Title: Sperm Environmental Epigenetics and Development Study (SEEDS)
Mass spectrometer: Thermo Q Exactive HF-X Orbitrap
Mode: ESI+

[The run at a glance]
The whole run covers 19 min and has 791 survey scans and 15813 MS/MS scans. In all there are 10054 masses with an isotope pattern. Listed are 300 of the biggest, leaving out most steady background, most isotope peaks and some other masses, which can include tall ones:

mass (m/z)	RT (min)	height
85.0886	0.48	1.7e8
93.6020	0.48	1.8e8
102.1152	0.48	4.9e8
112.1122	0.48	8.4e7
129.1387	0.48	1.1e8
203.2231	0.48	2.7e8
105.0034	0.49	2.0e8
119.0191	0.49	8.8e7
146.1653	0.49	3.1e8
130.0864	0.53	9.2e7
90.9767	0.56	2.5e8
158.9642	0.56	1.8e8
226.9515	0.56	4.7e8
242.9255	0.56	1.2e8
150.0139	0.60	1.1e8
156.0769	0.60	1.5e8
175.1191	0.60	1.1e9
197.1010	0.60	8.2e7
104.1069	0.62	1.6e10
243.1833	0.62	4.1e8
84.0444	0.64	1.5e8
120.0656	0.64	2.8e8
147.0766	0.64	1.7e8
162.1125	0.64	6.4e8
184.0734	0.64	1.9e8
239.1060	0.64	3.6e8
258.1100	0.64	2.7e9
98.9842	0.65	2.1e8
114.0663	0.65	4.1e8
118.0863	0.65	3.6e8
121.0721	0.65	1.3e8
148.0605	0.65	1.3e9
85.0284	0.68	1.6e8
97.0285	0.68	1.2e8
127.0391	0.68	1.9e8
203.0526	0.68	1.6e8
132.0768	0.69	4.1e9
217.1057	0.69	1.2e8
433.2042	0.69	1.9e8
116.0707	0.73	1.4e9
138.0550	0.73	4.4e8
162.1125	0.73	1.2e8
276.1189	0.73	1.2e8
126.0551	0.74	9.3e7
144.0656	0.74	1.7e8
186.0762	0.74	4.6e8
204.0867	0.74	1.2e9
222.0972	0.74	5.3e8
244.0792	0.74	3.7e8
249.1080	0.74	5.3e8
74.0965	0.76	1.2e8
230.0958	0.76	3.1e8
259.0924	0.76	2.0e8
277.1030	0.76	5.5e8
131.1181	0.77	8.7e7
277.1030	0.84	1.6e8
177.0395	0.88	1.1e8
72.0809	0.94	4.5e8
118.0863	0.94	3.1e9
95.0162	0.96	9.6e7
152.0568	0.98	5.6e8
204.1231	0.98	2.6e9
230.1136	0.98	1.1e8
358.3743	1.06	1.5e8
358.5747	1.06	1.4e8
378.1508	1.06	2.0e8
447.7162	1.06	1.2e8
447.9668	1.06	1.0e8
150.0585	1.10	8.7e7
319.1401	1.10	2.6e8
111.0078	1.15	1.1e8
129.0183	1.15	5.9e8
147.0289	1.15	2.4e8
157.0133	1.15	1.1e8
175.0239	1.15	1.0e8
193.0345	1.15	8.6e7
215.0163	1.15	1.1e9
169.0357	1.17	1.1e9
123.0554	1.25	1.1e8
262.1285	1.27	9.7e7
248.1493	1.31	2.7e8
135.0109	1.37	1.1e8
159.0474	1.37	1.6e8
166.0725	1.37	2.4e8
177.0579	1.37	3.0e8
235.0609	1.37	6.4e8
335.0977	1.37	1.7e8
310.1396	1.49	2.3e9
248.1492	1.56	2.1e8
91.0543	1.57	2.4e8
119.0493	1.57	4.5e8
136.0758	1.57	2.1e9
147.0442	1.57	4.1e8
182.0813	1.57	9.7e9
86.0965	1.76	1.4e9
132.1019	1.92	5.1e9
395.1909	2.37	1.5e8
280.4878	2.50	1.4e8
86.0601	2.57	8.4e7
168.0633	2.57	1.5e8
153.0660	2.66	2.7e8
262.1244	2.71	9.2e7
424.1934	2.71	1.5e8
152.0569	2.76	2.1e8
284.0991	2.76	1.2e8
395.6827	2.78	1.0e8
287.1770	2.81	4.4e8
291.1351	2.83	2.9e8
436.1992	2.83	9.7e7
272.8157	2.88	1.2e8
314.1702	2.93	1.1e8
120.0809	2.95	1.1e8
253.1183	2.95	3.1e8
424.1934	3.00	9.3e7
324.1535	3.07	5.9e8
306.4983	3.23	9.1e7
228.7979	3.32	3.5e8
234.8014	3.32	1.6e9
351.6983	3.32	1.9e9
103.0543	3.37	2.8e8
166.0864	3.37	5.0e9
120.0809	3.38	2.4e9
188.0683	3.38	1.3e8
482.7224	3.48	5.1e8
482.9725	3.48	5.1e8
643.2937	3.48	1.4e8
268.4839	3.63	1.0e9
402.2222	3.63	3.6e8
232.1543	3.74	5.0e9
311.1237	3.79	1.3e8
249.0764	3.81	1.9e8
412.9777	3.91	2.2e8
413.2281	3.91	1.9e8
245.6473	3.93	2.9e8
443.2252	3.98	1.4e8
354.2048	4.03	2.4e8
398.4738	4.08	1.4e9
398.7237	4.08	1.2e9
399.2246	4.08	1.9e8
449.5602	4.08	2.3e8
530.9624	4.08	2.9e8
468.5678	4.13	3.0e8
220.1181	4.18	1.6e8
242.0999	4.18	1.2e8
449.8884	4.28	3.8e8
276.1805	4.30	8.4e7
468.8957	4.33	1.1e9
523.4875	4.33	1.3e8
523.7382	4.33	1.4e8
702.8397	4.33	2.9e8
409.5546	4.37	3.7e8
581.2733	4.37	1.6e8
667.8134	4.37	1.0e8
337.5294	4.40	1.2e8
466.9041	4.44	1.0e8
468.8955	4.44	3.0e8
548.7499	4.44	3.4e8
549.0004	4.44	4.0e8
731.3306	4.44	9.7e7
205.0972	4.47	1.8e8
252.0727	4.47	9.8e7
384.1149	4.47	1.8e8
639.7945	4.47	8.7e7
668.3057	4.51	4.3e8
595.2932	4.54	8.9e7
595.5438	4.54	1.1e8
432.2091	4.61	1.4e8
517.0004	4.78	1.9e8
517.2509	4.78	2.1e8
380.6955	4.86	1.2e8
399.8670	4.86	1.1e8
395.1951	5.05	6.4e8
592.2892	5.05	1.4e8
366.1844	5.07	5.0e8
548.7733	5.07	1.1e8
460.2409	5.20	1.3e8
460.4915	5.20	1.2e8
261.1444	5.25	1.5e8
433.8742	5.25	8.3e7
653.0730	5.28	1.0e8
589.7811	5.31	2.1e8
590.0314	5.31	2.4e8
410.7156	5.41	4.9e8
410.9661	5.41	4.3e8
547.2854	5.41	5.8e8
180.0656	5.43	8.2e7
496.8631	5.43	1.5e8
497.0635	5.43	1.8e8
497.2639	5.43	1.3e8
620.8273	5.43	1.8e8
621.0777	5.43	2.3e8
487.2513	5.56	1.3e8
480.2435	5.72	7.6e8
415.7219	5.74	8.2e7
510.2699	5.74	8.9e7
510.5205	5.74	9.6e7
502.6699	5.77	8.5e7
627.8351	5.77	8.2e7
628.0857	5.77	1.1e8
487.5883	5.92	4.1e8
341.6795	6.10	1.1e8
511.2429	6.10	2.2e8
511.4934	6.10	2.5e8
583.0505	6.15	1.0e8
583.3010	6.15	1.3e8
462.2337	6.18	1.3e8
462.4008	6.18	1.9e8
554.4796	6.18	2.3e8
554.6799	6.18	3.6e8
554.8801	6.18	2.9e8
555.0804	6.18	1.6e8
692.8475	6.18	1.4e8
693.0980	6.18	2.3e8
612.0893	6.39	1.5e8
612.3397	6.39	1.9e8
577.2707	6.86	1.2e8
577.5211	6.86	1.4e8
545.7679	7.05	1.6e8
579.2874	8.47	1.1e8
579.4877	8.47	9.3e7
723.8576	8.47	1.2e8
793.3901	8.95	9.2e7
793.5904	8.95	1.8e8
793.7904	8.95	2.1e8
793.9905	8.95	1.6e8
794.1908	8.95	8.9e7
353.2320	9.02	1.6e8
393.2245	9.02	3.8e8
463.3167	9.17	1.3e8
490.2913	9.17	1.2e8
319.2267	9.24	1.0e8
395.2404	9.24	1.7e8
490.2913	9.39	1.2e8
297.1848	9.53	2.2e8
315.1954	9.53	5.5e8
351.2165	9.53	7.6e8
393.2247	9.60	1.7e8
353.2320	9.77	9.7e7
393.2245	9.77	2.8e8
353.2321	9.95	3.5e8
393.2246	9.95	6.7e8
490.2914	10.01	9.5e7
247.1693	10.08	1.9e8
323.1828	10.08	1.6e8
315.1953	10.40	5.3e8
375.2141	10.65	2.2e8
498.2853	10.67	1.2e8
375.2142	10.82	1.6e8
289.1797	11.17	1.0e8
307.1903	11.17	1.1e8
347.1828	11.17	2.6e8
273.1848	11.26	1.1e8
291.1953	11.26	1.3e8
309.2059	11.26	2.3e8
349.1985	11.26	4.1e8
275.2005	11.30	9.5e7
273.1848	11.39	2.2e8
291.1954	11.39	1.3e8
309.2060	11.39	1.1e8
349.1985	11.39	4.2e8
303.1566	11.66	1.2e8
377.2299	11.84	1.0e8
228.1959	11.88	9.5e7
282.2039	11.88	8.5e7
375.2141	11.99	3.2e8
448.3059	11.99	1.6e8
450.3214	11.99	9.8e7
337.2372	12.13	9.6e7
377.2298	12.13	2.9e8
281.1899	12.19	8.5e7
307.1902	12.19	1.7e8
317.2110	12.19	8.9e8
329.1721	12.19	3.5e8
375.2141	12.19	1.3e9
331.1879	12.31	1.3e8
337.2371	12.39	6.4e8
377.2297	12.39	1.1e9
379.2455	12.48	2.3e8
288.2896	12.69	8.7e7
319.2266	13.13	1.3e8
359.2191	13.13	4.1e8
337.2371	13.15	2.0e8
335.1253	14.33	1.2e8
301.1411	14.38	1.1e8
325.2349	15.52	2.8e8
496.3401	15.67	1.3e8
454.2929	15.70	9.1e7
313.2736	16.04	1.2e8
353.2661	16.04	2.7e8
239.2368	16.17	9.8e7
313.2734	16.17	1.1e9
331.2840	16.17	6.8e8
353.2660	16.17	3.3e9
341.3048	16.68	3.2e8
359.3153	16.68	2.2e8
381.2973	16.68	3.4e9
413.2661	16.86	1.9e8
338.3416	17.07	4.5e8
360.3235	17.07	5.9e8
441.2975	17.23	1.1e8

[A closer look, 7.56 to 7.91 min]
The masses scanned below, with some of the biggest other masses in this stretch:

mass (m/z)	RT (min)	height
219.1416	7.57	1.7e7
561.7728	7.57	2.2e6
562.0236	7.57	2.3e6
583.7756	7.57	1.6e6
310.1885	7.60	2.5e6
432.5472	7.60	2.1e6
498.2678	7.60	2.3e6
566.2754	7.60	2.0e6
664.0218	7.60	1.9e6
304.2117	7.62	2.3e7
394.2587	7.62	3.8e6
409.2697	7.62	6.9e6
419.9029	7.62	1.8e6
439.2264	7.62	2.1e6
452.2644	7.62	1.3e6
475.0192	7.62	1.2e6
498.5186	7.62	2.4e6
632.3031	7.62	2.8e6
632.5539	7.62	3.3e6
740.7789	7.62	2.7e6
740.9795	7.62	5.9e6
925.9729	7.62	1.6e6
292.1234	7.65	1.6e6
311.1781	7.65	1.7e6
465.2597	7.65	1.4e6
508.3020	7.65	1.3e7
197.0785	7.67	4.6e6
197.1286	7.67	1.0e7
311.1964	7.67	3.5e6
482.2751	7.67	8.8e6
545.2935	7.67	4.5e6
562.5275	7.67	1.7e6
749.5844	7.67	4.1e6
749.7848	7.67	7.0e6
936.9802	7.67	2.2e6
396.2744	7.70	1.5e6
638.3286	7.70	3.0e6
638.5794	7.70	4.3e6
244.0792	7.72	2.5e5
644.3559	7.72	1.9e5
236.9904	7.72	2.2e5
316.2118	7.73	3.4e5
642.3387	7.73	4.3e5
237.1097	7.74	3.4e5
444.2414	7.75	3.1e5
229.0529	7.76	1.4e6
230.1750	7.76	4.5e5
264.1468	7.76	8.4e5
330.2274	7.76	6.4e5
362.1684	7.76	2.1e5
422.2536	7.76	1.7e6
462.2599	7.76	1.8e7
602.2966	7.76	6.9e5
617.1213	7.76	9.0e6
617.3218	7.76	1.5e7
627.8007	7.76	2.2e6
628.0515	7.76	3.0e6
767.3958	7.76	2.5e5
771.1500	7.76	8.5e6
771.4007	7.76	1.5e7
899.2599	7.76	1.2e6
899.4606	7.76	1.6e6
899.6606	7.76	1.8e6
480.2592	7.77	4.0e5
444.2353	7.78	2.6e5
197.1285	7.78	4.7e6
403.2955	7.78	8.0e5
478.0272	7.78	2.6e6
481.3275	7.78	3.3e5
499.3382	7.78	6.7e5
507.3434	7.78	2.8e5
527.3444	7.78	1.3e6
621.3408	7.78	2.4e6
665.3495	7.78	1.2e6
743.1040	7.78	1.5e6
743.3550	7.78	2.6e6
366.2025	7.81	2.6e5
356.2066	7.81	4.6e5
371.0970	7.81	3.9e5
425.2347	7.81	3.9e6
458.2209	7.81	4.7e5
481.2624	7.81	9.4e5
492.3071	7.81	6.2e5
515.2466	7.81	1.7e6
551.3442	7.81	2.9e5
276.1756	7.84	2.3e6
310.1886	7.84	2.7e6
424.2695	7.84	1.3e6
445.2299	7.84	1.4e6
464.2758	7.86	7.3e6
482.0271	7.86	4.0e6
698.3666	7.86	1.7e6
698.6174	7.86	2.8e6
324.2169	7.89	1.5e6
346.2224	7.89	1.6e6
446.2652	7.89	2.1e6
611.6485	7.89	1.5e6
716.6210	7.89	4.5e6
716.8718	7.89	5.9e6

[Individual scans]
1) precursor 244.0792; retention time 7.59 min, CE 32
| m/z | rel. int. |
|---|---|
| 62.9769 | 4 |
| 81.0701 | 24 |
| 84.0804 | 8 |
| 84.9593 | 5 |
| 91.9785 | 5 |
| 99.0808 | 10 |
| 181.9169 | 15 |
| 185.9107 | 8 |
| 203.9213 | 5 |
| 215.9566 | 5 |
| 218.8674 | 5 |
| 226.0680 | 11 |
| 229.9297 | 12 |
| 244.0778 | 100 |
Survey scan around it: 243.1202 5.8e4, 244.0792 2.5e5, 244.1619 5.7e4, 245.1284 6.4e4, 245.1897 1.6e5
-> Precursor loses H2O to 226.0680. Small ions: 84.0804 C5H10N+.

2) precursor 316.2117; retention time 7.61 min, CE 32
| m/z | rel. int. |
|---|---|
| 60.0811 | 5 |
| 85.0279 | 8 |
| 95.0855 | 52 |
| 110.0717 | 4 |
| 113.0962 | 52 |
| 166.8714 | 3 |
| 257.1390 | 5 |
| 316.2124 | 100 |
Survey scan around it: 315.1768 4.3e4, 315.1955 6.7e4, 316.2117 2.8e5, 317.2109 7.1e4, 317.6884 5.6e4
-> Ion C16H30NO5+, likely [M+H]+ of C16H29NO5; structure open. (p = 0.89).
Peak assignments:
  60.0811: C3H10N+
  85.0279: C4H5O2+
  95.0855: C7H11+
  113.0962: C7H13O+
  257.1390: C13H21O5+
  316.2124: precursor

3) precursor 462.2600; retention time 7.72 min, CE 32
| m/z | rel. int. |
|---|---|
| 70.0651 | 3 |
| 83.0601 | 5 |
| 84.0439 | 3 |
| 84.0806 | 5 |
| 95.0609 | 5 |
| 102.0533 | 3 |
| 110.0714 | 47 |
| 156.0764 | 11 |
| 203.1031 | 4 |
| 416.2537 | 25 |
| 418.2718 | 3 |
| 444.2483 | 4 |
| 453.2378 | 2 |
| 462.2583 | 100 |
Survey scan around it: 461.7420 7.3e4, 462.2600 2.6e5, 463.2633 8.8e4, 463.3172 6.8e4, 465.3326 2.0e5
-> Ion formula C24H36N3O6+; adduct and structure open. (p = 0.99). Likely class: Carboxylic acids and derivatives.
Peak assignments:
  70.0651: C4H8N+
  83.0601: C4H7N2+
  84.0439: C4H6NO+
  84.0806: C5H10N+
  95.0609: C5H7N2+
  110.0714: C5H8N3+
  156.0764: C6H10N3O2+
  203.1031: C8H15N2O4+
  416.2537: C23H34N3O4+
  418.2718: C23H36N3O4+
  444.2483: C24H34N3O5+
  462.2583: precursor

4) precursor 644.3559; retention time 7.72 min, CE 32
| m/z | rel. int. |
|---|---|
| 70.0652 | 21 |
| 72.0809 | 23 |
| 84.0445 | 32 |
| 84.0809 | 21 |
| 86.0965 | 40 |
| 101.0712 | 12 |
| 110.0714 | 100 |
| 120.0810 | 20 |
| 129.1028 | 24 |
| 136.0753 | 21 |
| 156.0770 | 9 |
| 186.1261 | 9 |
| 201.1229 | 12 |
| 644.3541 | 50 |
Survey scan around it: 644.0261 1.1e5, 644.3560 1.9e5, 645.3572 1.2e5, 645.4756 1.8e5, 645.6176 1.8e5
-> Ion C34H50N3O9+, likely [M+H]+ of C34H49N3O9; structure open. This scan alone may not settle the call. (p = 0.71).
Peak assignments:
  70.0652: C4H8N+
  72.0809: C4H10N+
  84.0445: C4H6NO+
  84.0809: C5H10N+
  86.0965: C5H12N+
  101.0712: C4H9N2O+
  110.0714: C5H8N3+
  120.0810: C8H10N+
  129.1028: C6H13N2O+
  136.0753: C8H10NO+
  156.0770: C6H10N3O2+
  201.1229: C9H17N2O3+
  644.3541: precursor

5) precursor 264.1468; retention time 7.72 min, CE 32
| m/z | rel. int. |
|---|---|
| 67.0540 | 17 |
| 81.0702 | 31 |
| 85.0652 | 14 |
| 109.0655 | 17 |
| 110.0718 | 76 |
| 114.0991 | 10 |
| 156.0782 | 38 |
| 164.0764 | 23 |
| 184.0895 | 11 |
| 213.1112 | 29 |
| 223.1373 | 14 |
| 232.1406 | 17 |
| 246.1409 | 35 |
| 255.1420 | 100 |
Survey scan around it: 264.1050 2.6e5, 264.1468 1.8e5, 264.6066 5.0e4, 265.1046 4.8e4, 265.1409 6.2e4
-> Small ions: 110.0718 C5H8N3+, 85.0652 C5H9O+, 81.0702 C6H9+, 67.0540 C5H7+. The spectrum may be mixed.

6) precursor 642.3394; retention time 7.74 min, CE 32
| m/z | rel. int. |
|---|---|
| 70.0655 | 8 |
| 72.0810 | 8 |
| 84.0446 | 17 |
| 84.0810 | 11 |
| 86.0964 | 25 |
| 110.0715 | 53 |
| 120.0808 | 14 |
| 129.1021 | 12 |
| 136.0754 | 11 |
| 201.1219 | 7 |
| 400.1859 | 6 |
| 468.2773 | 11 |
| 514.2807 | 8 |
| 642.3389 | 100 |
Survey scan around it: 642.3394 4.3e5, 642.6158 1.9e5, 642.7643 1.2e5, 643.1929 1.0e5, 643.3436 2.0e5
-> Small ions: 136.0754 C8H10NO+, 129.1021 C6H13N2O+, 120.0808 C8H10N+, 110.0715 C5H8N3+, 86.0964 C5H12N+, 84.0810 C5H10N+, 84.0446 C4H6NO+, 72.0810 C4H10N+, 70.0655 C4H8N+. The spectrum may be mixed.

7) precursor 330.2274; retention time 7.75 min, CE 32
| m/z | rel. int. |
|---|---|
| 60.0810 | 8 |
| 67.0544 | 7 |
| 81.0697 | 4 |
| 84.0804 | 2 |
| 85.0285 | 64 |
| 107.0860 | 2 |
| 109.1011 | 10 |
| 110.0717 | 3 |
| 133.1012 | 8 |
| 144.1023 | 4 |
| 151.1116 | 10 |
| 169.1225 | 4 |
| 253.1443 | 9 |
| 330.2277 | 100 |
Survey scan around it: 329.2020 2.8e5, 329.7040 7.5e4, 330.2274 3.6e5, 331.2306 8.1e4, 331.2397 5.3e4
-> CAR 10:1;O, C17H31NO5, [M+H]+; acylcarnitine by its class-specific fragments.
Peak assignments:
  60.0810: C3H10N+
  67.0544: C5H7+
  81.0697: C6H9+
  85.0285: C4H5O2+
  109.1011: C8H13+
  133.1012: C10H13+
  144.1023: C7H14NO2+
  151.1116: C10H15O+
  169.1225: C10H17O2+
  253.1443: C14H21O4+
  330.2277: precursor

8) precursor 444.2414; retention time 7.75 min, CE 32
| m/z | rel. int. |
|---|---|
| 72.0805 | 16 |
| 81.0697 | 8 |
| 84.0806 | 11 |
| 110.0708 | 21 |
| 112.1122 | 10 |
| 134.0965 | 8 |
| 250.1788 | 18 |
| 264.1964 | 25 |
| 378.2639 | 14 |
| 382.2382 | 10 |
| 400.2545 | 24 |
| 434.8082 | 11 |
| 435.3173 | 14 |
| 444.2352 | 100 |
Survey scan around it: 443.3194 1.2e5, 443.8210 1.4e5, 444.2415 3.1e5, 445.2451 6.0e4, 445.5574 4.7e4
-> Small ions: 134.0965 C9H12N+, 112.1122 C7H14N+, 110.0708 C5H8N3+, 84.0806 C5H10N+, 81.0697 C6H9+, 72.0805 C4H10N+.

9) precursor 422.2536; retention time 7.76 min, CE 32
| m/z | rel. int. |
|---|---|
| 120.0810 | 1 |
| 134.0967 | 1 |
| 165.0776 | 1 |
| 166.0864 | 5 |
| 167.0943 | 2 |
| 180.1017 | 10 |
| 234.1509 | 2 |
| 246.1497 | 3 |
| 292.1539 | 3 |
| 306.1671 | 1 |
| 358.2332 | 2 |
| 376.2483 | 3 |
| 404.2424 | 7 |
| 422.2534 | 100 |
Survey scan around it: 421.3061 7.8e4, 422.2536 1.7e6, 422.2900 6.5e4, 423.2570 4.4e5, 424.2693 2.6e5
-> Ion formula probably C23H36NO6+. (p = 0.59).
Peak assignments:
  120.0810: C8H10N+
  134.0967: C9H12N+
  166.0864: C9H12NO2+
  167.0943: C9H13NO2+•
  180.1017: C10H14NO2+
  246.1497: C15H20NO2+
  292.1539: C16H22NO4+
  376.2483: C22H34NO4+
  404.2424: C23H34NO5+
  422.2534: precursor

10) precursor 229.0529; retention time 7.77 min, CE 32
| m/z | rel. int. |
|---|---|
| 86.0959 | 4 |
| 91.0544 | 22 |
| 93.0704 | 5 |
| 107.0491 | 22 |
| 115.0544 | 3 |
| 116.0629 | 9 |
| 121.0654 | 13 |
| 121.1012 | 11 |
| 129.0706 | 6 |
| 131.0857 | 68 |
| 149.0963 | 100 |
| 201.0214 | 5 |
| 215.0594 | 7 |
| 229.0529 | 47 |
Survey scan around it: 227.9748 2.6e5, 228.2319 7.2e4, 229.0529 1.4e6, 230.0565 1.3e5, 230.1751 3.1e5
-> Ion formula probably C10H13O4S+. (p = 0.82).
Peak assignments:
  91.0544: C7H7+
  93.0704: C7H9+
  107.0491: C7H7O+
  121.0654: C8H9O+
  121.1012: C9H13+
  129.0706: C10H9+
  131.0857: C10H11+
  149.0963: C10H13O+
  201.0214: C8H9O4S+
  229.0529: precursor

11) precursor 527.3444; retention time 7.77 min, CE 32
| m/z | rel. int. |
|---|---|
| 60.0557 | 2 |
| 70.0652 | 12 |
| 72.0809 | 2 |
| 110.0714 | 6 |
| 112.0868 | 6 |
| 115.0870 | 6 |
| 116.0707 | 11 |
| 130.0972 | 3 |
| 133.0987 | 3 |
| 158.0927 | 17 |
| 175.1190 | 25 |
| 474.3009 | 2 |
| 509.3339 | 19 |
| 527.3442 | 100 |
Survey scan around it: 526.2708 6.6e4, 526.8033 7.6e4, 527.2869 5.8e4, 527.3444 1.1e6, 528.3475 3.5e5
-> Ion C26H47N4O7+, likely [M+H]+ of C26H46N4O7; structure open. (p = 0.96).
Peak assignments:
  70.0652: C4H8N+
  72.0809: C4H10N+
  110.0714: C5H8N3+
  112.0868: C5H10N3+
  115.0870: C5H11N2O+
  116.0707: C5H10NO2+
  130.0972: C5H12N3O+
  158.0927: C6H12N3O2+
  175.1190: C6H15N4O2+
  509.3339: C26H45N4O6+
  527.3442: precursor

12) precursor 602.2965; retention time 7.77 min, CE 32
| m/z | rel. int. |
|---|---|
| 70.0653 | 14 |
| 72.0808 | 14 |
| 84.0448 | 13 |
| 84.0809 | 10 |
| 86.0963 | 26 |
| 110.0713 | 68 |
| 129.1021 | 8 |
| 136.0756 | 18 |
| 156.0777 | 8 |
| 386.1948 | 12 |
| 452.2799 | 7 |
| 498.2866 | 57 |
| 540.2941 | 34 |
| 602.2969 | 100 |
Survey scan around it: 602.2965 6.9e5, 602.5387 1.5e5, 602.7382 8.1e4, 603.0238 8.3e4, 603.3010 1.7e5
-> Small ions: 136.0756 C8H10NO+, 129.1021 C6H13N2O+, 110.0713 C5H8N3+, 86.0963 C5H12N+, 84.0809 C5H10N+, 84.0448 C4H6NO+, 72.0808 C4H10N+, 70.0653 C4H8N+.

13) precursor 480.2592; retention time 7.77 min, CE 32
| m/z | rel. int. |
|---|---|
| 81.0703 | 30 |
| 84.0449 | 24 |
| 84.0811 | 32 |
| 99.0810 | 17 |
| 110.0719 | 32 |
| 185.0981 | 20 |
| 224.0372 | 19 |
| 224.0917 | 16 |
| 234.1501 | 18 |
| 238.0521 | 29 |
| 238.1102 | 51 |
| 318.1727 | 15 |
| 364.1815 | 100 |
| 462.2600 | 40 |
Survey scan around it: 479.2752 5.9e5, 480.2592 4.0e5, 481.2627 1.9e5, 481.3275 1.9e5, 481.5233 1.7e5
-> Small ions: 110.0719 C5H8N3+, 99.0810 C6H11O+, 84.0811 C5H10N+, 84.0449 C4H6NO+, 81.0703 C6H9+. The spectrum may be mixed.

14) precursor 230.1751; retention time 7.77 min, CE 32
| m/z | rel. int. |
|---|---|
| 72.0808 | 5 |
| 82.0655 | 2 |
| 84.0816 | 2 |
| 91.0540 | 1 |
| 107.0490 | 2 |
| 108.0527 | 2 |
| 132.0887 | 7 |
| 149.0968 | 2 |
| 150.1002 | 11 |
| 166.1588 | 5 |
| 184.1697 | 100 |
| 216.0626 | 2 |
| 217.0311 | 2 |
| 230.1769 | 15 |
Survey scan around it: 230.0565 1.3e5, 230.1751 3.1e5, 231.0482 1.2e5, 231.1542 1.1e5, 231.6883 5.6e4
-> Ion C12H24NO3+, likely [M+H]+ of C12H23NO3; structure open. (p = 0.97).
Peak assignments:
  72.0808: C4H10N+
  166.1588: C11H20N+
  184.1697: C11H22NO+
  230.1769: precursor

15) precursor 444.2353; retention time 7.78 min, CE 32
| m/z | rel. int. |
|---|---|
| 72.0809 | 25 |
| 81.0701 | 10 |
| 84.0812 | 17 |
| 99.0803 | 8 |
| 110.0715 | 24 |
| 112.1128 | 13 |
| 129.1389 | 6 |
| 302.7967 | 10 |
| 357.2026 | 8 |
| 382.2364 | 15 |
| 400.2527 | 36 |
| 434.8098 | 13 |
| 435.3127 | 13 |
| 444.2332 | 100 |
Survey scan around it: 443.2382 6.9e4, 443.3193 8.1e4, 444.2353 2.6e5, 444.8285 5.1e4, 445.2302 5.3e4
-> Small ions: 129.1389 C7H17N2+, 110.0715 C5H8N3+, 99.0803 C6H11O+, 84.0812 C5H10N+, 81.0701 C6H9+, 72.0809 C4H10N+.

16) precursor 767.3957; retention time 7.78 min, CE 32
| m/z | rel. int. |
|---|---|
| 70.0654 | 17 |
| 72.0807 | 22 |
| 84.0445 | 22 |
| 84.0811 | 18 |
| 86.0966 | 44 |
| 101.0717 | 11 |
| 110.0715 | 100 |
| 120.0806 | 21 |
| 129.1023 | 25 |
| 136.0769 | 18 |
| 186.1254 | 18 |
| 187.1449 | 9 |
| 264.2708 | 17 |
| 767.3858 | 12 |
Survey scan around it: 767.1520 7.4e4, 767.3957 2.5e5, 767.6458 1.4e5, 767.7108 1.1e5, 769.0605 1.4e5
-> Small ions: 129.1023 C6H13N2O+, 120.0806 C8H10N+, 110.0715 C5H8N3+, 86.0966 C5H12N+, 84.0811 C5H10N+, 84.0445 C4H6NO+, 72.0807 C4H10N+, 70.0654 C4H8N+. The spectrum may be mixed.

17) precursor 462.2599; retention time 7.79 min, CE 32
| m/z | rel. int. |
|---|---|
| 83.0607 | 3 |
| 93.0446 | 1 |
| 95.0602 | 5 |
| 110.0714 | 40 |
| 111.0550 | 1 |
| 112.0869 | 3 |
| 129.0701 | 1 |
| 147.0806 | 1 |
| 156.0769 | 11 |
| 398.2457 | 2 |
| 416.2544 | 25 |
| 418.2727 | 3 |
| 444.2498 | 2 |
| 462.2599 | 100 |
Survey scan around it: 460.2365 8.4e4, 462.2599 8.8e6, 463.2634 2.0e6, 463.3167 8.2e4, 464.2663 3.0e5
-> Ion formula C24H36N3O6+; adduct and structure open. (p = 0.99). Likely class: Carboxylic acids and derivatives.
Peak assignments:
  83.0607: C4H7N2+
  95.0602: C5H7N2+
  110.0714: C5H8N3+
  112.0869: C5H10N3+
  156.0769: C6H10N3O2+
  398.2457: C23H32N3O3+
  416.2544: C23H34N3O4+
  444.2498: C24H34N3O5+
  462.2599: precursor

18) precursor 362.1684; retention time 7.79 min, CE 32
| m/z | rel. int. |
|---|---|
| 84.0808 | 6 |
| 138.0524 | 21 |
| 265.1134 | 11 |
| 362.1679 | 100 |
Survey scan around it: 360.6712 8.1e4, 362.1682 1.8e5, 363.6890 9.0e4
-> Ion formula probably C16H25N3NaO5+. This scan alone may not settle the call. (p = 0.87).
Peak assignments:
  84.0808: C5H10N+
  138.0524: C5H9NNaO2+
  362.1679: precursor

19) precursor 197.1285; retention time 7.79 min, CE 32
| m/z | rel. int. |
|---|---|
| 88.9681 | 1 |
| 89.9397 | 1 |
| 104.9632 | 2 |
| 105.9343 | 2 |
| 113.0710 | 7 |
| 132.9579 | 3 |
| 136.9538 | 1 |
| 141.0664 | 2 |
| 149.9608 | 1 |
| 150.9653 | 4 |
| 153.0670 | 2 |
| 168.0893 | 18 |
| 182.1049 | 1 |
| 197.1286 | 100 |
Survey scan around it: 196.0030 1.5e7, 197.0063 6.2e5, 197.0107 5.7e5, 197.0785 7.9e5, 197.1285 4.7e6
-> Ion formula probably C10H17N2O2+. (p = 0.79).
Peak assignments:
  113.0710: C5H9N2O+
  141.0664: C6H9N2O2+
  153.0670: C7H9N2O2+
  168.0893: C8H12N2O2+•
  197.1286: precursor

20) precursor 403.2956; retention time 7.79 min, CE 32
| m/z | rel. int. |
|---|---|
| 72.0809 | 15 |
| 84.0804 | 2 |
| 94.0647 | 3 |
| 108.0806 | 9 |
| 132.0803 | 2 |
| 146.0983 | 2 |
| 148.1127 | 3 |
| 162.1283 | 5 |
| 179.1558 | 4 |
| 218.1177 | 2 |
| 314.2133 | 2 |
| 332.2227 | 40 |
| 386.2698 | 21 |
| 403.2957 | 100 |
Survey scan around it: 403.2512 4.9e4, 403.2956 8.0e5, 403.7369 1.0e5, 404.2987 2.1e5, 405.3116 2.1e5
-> Ion formula C24H39N2O3+; adduct and structure open. (p = 0.95).
Peak assignments:
  72.0809: C4H10N+
  84.0804: C5H10N+
  94.0647: C6H8N+
  108.0806: C7H10N+
  132.0803: C9H10N+
  148.1127: C10H14N+
  162.1283: C11H16N+
  218.1177: C13H16NO2+
  332.2227: C20H30NO3+
  386.2698: C24H36NO3+
  403.2957: precursor

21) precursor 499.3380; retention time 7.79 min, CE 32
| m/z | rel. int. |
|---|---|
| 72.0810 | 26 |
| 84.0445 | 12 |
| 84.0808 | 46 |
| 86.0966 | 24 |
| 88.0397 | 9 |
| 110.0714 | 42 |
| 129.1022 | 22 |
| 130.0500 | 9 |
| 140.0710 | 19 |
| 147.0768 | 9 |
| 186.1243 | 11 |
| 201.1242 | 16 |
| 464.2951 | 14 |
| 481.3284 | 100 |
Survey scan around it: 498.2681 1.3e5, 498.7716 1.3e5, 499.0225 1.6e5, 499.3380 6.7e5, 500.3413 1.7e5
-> Ion formula probably C26H47N2O7+. (p = 0.59).
Peak assignments:
  72.0810: C4H10N+
  84.0445: C4H6NO+
  84.0808: C5H10N+
  86.0966: C5H12N+
  88.0397: C3H6NO2+
  129.1022: C6H13N2O+
  130.0500: C5H8NO3+
  140.0710: C7H10NO2+
  147.0768: C5H11N2O3+
  201.1242: C9H17N2O3+
  481.3284: C26H45N2O6+

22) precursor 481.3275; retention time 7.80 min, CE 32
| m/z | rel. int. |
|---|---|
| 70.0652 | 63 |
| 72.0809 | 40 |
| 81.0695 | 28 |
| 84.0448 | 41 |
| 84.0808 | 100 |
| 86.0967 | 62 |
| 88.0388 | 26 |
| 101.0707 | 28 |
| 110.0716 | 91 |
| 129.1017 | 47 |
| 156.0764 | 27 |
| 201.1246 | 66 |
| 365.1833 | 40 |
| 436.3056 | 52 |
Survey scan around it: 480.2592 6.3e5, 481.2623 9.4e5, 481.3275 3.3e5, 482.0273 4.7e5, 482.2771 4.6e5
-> Ion formula C26H45N2O6+; adduct and structure open. This scan alone may not settle the call. (p = 0.95) The spectrum may be mixed.
Peak assignments:
  70.0652: C4H8N+
  72.0809: C4H10N+
  81.0695: C6H9+
  84.0448: C4H6NO+
  84.0808: C5H10N+
  86.0967: C5H12N+
  88.0388: C3H6NO2+
  101.0707: C4H9N2O+
  129.1017: C6H13N2O+
  365.1833: C19H27NO6+•
  436.3056: C25H42NO5+

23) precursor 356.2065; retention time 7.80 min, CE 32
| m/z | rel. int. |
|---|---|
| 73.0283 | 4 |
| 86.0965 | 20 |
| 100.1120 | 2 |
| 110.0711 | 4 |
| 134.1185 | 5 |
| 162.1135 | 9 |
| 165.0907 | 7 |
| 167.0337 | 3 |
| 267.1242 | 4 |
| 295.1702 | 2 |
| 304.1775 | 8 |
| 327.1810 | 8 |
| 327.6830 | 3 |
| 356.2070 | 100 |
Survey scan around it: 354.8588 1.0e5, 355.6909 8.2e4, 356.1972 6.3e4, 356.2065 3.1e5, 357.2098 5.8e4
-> Small ions: 110.0711 C5H8N3+, 100.1120 C6H14N+, 86.0965 C5H12N+, 73.0283 C3H5O2+.

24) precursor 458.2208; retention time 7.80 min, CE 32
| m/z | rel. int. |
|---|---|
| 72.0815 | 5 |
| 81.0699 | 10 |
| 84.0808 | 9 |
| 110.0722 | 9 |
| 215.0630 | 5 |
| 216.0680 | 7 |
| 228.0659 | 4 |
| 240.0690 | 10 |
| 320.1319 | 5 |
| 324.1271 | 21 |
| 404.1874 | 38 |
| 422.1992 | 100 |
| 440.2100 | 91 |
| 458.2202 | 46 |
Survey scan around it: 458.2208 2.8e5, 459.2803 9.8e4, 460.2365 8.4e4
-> Precursor loses H2O to 440.2100, 2 H2O to 422.1992. Small ions: 84.0808 C5H10N+, 81.0699 C6H9+. Ranked ion formulas (unconfirmed): C25H33ClN3O3+, score 0.10.

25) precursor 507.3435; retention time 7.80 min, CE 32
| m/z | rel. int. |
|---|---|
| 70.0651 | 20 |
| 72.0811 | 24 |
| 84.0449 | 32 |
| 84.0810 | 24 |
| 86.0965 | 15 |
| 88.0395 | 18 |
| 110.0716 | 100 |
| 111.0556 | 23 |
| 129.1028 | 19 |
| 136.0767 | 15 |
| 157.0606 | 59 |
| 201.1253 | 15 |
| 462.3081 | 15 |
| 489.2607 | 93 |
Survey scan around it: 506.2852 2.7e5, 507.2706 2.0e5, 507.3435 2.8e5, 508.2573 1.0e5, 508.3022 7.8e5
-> Small ions: 157.0606 C6H9N2O3+, 129.1028 C6H13N2O+, 111.0556 C5H7N2O+, 110.0716 C5H8N3+, 88.0395 C3H6NO2+, 86.0965 C5H12N+, 84.0810 C5H10N+, 84.0449 C4H6NO+, 72.0811 C4H10N+, 70.0651 C4H8N+. The spectrum may be mixed.

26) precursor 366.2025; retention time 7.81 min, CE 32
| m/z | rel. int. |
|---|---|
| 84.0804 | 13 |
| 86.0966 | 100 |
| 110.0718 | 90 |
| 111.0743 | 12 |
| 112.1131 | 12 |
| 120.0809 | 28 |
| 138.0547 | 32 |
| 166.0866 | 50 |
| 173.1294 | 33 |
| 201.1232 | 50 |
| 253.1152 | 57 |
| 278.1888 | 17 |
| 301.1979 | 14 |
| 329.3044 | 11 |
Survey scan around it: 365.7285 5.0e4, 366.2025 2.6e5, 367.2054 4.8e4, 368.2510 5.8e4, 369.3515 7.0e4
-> Tentatively Leu-Ser-Phe, CC(C)CC(N)C(=O)NC(CO)C(=O)NC(Cc1ccccc1)C(=O)O or a related isomer (C18H27N3O5, [M+H]+). (p = 0.52).
Ranked candidates for C18H27N3O5 [M+H]+:
  Leu-Ser-Phe, CC(C)CC(N)C(=O)NC(CO)C(=O)NC(Cc1ccccc1)C(=O)O (32%)
  Ile-Ser-Phe, CCC(C)C(N)C(=O)NC(CO)C(=O)NC(Cc1ccccc1)C(=O)O (10%)
  not listed (58%)
Peak assignments:
  84.0804: C5H10N+
  86.0966: C5H12N+
  110.0718: C5H8N3+
  112.1131: C7H14N+
  120.0809: C8H10N+
  138.0547: C7H8NO2+
  166.0866: C9H12NO2+
  173.1294: C8H17N2O2+
  201.1232: C9H17N2O3+
  278.1888: C17H26O3+•

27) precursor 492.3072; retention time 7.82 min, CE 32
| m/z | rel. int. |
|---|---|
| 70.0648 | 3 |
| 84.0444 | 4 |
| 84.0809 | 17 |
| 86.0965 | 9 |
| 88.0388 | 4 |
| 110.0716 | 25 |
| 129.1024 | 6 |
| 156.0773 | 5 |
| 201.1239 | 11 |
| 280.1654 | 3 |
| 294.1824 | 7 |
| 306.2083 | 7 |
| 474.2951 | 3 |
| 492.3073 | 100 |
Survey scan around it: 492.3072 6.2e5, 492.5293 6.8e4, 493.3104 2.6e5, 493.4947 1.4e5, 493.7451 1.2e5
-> Ion formula probably C26H42N3O6+. (p = 0.61).
Peak assignments:
  70.0648: C4H8N+
  84.0444: C4H6NO+
  84.0809: C5H10N+
  86.0965: C5H12N+
  88.0388: C3H6NO2+
  110.0716: C5H8N3+
  129.1024: C6H13N2O+
  156.0773: C6H10N3O2+
  201.1239: C9H17N2O3+
  280.1654: C14H22N3O3+
  294.1824: C15H24N3O3+
  474.2951: C26H40N3O5+
  492.3073: precursor

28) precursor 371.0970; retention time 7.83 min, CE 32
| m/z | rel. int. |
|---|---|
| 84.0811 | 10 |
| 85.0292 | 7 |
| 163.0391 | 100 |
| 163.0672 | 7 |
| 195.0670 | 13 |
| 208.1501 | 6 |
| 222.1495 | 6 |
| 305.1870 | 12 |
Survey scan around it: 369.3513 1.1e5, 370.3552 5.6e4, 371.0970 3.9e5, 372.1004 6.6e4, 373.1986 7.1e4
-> Ion formula C16H19O10+; adduct and structure open. (p = 0.92).
Ranked candidates for C16H18O10 [M+H]+:
  O=C(C=Cc1ccc(O)c(O)c1)OC1CC(O)(C(=O)O)C(O)C(O)C1O (12%)
  not listed (88%)
Peak assignments:
  85.0292: C4H5O2+
  163.0391: C9H7O3+

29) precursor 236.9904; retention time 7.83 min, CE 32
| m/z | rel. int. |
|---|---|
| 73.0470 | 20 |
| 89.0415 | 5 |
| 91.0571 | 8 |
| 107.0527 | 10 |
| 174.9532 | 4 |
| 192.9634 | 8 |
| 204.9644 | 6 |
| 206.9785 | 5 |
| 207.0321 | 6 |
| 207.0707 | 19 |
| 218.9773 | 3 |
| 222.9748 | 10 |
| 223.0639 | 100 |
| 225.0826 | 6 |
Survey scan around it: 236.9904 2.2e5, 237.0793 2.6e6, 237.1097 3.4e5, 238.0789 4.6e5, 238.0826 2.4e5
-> Likely siloxane background ion. (p = 0.95) The spectrum may be mixed.

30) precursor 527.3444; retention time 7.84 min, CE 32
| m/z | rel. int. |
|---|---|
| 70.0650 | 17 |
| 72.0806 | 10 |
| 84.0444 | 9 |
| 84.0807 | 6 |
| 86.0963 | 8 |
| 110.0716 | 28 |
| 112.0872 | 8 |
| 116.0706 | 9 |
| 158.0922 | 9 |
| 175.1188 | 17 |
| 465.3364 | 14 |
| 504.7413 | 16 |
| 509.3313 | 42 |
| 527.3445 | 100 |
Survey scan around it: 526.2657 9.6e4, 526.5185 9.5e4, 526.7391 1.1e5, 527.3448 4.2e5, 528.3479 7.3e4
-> Ion formula probably C26H47N4O7+. (p = 0.56).
Peak assignments:
  70.0650: C4H8N+
  72.0806: C4H10N+
  84.0444: C4H6NO+
  84.0807: C5H10N+
  86.0963: C5H12N+
  110.0716: C5H8N3+
  112.0872: C5H10N3+
  116.0706: C5H10NO2+
  158.0922: C6H12N3O2+
  175.1188: C6H15N4O2+
  527.3445: precursor

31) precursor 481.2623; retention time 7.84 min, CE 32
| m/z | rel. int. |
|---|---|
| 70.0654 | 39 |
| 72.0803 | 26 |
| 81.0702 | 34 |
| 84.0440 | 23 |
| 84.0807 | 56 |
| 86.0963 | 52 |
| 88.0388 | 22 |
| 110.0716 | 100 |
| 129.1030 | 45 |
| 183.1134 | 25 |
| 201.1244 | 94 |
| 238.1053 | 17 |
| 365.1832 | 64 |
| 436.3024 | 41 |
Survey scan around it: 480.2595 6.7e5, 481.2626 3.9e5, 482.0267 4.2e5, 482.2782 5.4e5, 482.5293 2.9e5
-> Small ions: 129.1030 C6H13N2O+, 110.0716 C5H8N3+, 86.0963 C5H12N+, 84.0807 C5H10N+, 84.0440 C4H6NO+, 81.0702 C6H9+, 72.0803 C4H10N+, 70.0654 C4H8N+.

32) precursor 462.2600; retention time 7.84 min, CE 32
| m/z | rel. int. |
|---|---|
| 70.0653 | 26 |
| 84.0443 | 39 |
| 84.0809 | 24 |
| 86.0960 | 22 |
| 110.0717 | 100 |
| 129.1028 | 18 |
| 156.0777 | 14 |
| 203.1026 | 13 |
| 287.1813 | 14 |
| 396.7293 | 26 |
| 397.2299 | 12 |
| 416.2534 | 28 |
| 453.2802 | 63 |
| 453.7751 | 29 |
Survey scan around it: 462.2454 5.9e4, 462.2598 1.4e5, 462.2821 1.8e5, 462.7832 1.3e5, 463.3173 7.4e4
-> Small ions: 129.1028 C6H13N2O+, 110.0717 C5H8N3+, 86.0960 C5H12N+, 84.0809 C5H10N+, 84.0443 C4H6NO+, 70.0653 C4H8N+. The spectrum may be mixed.

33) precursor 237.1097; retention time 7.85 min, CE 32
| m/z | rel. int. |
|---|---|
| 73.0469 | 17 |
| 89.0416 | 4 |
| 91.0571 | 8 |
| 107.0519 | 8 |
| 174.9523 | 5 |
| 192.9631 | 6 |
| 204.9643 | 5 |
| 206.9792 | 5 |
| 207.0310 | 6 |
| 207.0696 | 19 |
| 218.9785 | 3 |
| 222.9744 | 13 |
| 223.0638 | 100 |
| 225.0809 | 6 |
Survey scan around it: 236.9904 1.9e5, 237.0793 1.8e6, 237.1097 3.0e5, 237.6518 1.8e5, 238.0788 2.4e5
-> Likely siloxane background ion. (p = 0.95) The spectrum may be mixed.

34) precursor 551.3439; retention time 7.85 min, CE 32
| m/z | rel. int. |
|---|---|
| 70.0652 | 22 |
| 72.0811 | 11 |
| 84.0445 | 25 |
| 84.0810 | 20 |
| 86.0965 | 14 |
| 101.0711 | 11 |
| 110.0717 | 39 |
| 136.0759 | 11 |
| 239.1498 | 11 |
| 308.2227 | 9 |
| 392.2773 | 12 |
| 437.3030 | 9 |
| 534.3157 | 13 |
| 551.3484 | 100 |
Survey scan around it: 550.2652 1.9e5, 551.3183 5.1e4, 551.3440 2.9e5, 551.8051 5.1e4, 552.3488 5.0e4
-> Small ions: 136.0759 C8H10NO+, 110.0717 C5H8N3+, 101.0711 C4H9N2O+, 86.0965 C5H12N+, 84.0810 C5H10N+, 84.0445 C4H6NO+, 72.0811 C4H10N+, 70.0652 C4H8N+.

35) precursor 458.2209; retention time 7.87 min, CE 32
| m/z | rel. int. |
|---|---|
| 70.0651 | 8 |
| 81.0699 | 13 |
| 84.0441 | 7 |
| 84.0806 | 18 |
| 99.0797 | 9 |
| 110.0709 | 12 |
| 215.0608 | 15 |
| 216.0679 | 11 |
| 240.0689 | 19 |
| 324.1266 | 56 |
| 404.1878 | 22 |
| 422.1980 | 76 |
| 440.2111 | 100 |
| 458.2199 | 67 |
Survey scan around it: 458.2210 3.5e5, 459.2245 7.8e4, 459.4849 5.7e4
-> Ion formula probably C22H36NO7S+. This scan alone may not settle the call. (p = 0.76).
Peak assignments:
  70.0651: C4H8N+
  81.0699: C6H9+
  84.0441: C4H6NO+
  84.0806: C5H10N+
  99.0797: C6H11O+
  215.0608: C9H13NO3S+•
  240.0689: C11H14NO3S+
  324.1266: C16H22NO4S+
  404.1878: C19H32O7S+•
  440.2111: C22H34NO6S+
  458.2199: precursor

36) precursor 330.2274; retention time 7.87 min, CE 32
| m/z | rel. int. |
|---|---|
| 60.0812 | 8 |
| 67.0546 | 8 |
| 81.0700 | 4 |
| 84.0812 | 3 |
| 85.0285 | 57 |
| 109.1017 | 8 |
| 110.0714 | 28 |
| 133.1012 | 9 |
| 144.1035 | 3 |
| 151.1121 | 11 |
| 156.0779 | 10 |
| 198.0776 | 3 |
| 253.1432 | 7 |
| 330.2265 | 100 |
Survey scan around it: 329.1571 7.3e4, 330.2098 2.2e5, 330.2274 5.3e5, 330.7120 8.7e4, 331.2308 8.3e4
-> acylcarnitine; CAR 10:1;O; C17H31NO5; [M+H]+.
Peak assignments:
  60.0812: C3H10N+
  67.0546: C5H7+
  81.0700: C6H9+
  84.0812: C5H10N+
  85.0285: C4H5O2+
  109.1017: C8H13+
  133.1012: C10H13+
  151.1121: C10H15O+
  253.1432: C14H21O4+
  330.2265: precursor

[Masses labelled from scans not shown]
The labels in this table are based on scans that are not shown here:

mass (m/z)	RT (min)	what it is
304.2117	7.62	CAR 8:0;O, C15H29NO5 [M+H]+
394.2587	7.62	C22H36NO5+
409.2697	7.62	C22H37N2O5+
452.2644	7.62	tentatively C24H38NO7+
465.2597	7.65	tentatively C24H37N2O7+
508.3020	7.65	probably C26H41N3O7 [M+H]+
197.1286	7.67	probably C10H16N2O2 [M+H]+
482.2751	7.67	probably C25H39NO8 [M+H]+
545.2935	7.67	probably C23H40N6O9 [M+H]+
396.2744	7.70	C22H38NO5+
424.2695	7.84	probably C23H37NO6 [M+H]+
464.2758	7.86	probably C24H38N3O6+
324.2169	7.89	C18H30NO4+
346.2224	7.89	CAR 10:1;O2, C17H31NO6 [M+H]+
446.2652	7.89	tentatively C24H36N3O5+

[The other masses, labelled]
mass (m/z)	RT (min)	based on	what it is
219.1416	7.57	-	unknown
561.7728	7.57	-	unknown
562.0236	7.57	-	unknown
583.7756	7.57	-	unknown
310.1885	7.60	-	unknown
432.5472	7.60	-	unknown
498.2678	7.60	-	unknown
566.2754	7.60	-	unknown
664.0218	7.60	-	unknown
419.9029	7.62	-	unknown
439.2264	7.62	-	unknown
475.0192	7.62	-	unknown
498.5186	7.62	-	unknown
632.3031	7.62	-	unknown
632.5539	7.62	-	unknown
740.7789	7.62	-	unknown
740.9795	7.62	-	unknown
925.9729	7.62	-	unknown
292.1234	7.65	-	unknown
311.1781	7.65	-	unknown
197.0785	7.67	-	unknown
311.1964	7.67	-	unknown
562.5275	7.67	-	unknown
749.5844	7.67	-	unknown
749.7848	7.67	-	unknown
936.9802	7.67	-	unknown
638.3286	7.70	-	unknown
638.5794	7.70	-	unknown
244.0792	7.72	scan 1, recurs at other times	unknown (perhaps background, or a peak's tail)
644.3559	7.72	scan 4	probably C34H49N3O9 [M+H]+
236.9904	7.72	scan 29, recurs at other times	probably a siloxane background ion (perhaps background, or a peak's tail)
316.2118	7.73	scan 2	probably C16H29NO5 [M+H]+
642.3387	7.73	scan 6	unknown
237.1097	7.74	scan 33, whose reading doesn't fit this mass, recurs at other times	unknown (perhaps background, or a peak's tail)
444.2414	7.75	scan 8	unknown
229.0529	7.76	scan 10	tentatively C10H13O4S+
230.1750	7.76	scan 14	probably C12H23NO3 [M+H]+
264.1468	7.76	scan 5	unknown
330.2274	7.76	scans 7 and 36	CAR 10:1;O, C17H31NO5 [M+H]+
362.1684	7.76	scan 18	tentatively C16H25N3NaO5+
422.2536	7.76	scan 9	tentatively C23H36NO6+
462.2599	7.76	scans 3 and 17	C24H36N3O6+
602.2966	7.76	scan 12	unknown
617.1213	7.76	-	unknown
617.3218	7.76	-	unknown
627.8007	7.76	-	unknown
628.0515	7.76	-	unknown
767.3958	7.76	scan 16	unknown
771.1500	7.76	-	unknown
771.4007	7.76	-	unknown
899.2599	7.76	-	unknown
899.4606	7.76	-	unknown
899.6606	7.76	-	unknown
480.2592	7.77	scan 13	unknown
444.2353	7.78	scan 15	unknown
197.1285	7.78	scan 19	tentatively C10H17N2O2+
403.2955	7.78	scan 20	C24H39N2O3+
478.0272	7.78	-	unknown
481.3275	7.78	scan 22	probably C26H45N2O6+ (the spectrum may be mixed)
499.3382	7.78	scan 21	tentatively C26H47N2O7+
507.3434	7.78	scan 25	unknown
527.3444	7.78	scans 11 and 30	probably C26H46N4O7 [M+H]+
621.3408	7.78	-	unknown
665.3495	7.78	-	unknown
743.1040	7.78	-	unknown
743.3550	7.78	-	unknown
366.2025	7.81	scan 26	tentatively Leu-Ser-Phe or an isomer, C18H27N3O5 [M+H]+
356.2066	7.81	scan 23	unknown
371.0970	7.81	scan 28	C16H19O10+
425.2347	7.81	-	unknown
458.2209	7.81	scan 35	tentatively C22H36NO7S+
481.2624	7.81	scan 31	unknown
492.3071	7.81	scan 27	tentatively C26H42N3O6+
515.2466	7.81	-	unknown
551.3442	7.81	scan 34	unknown
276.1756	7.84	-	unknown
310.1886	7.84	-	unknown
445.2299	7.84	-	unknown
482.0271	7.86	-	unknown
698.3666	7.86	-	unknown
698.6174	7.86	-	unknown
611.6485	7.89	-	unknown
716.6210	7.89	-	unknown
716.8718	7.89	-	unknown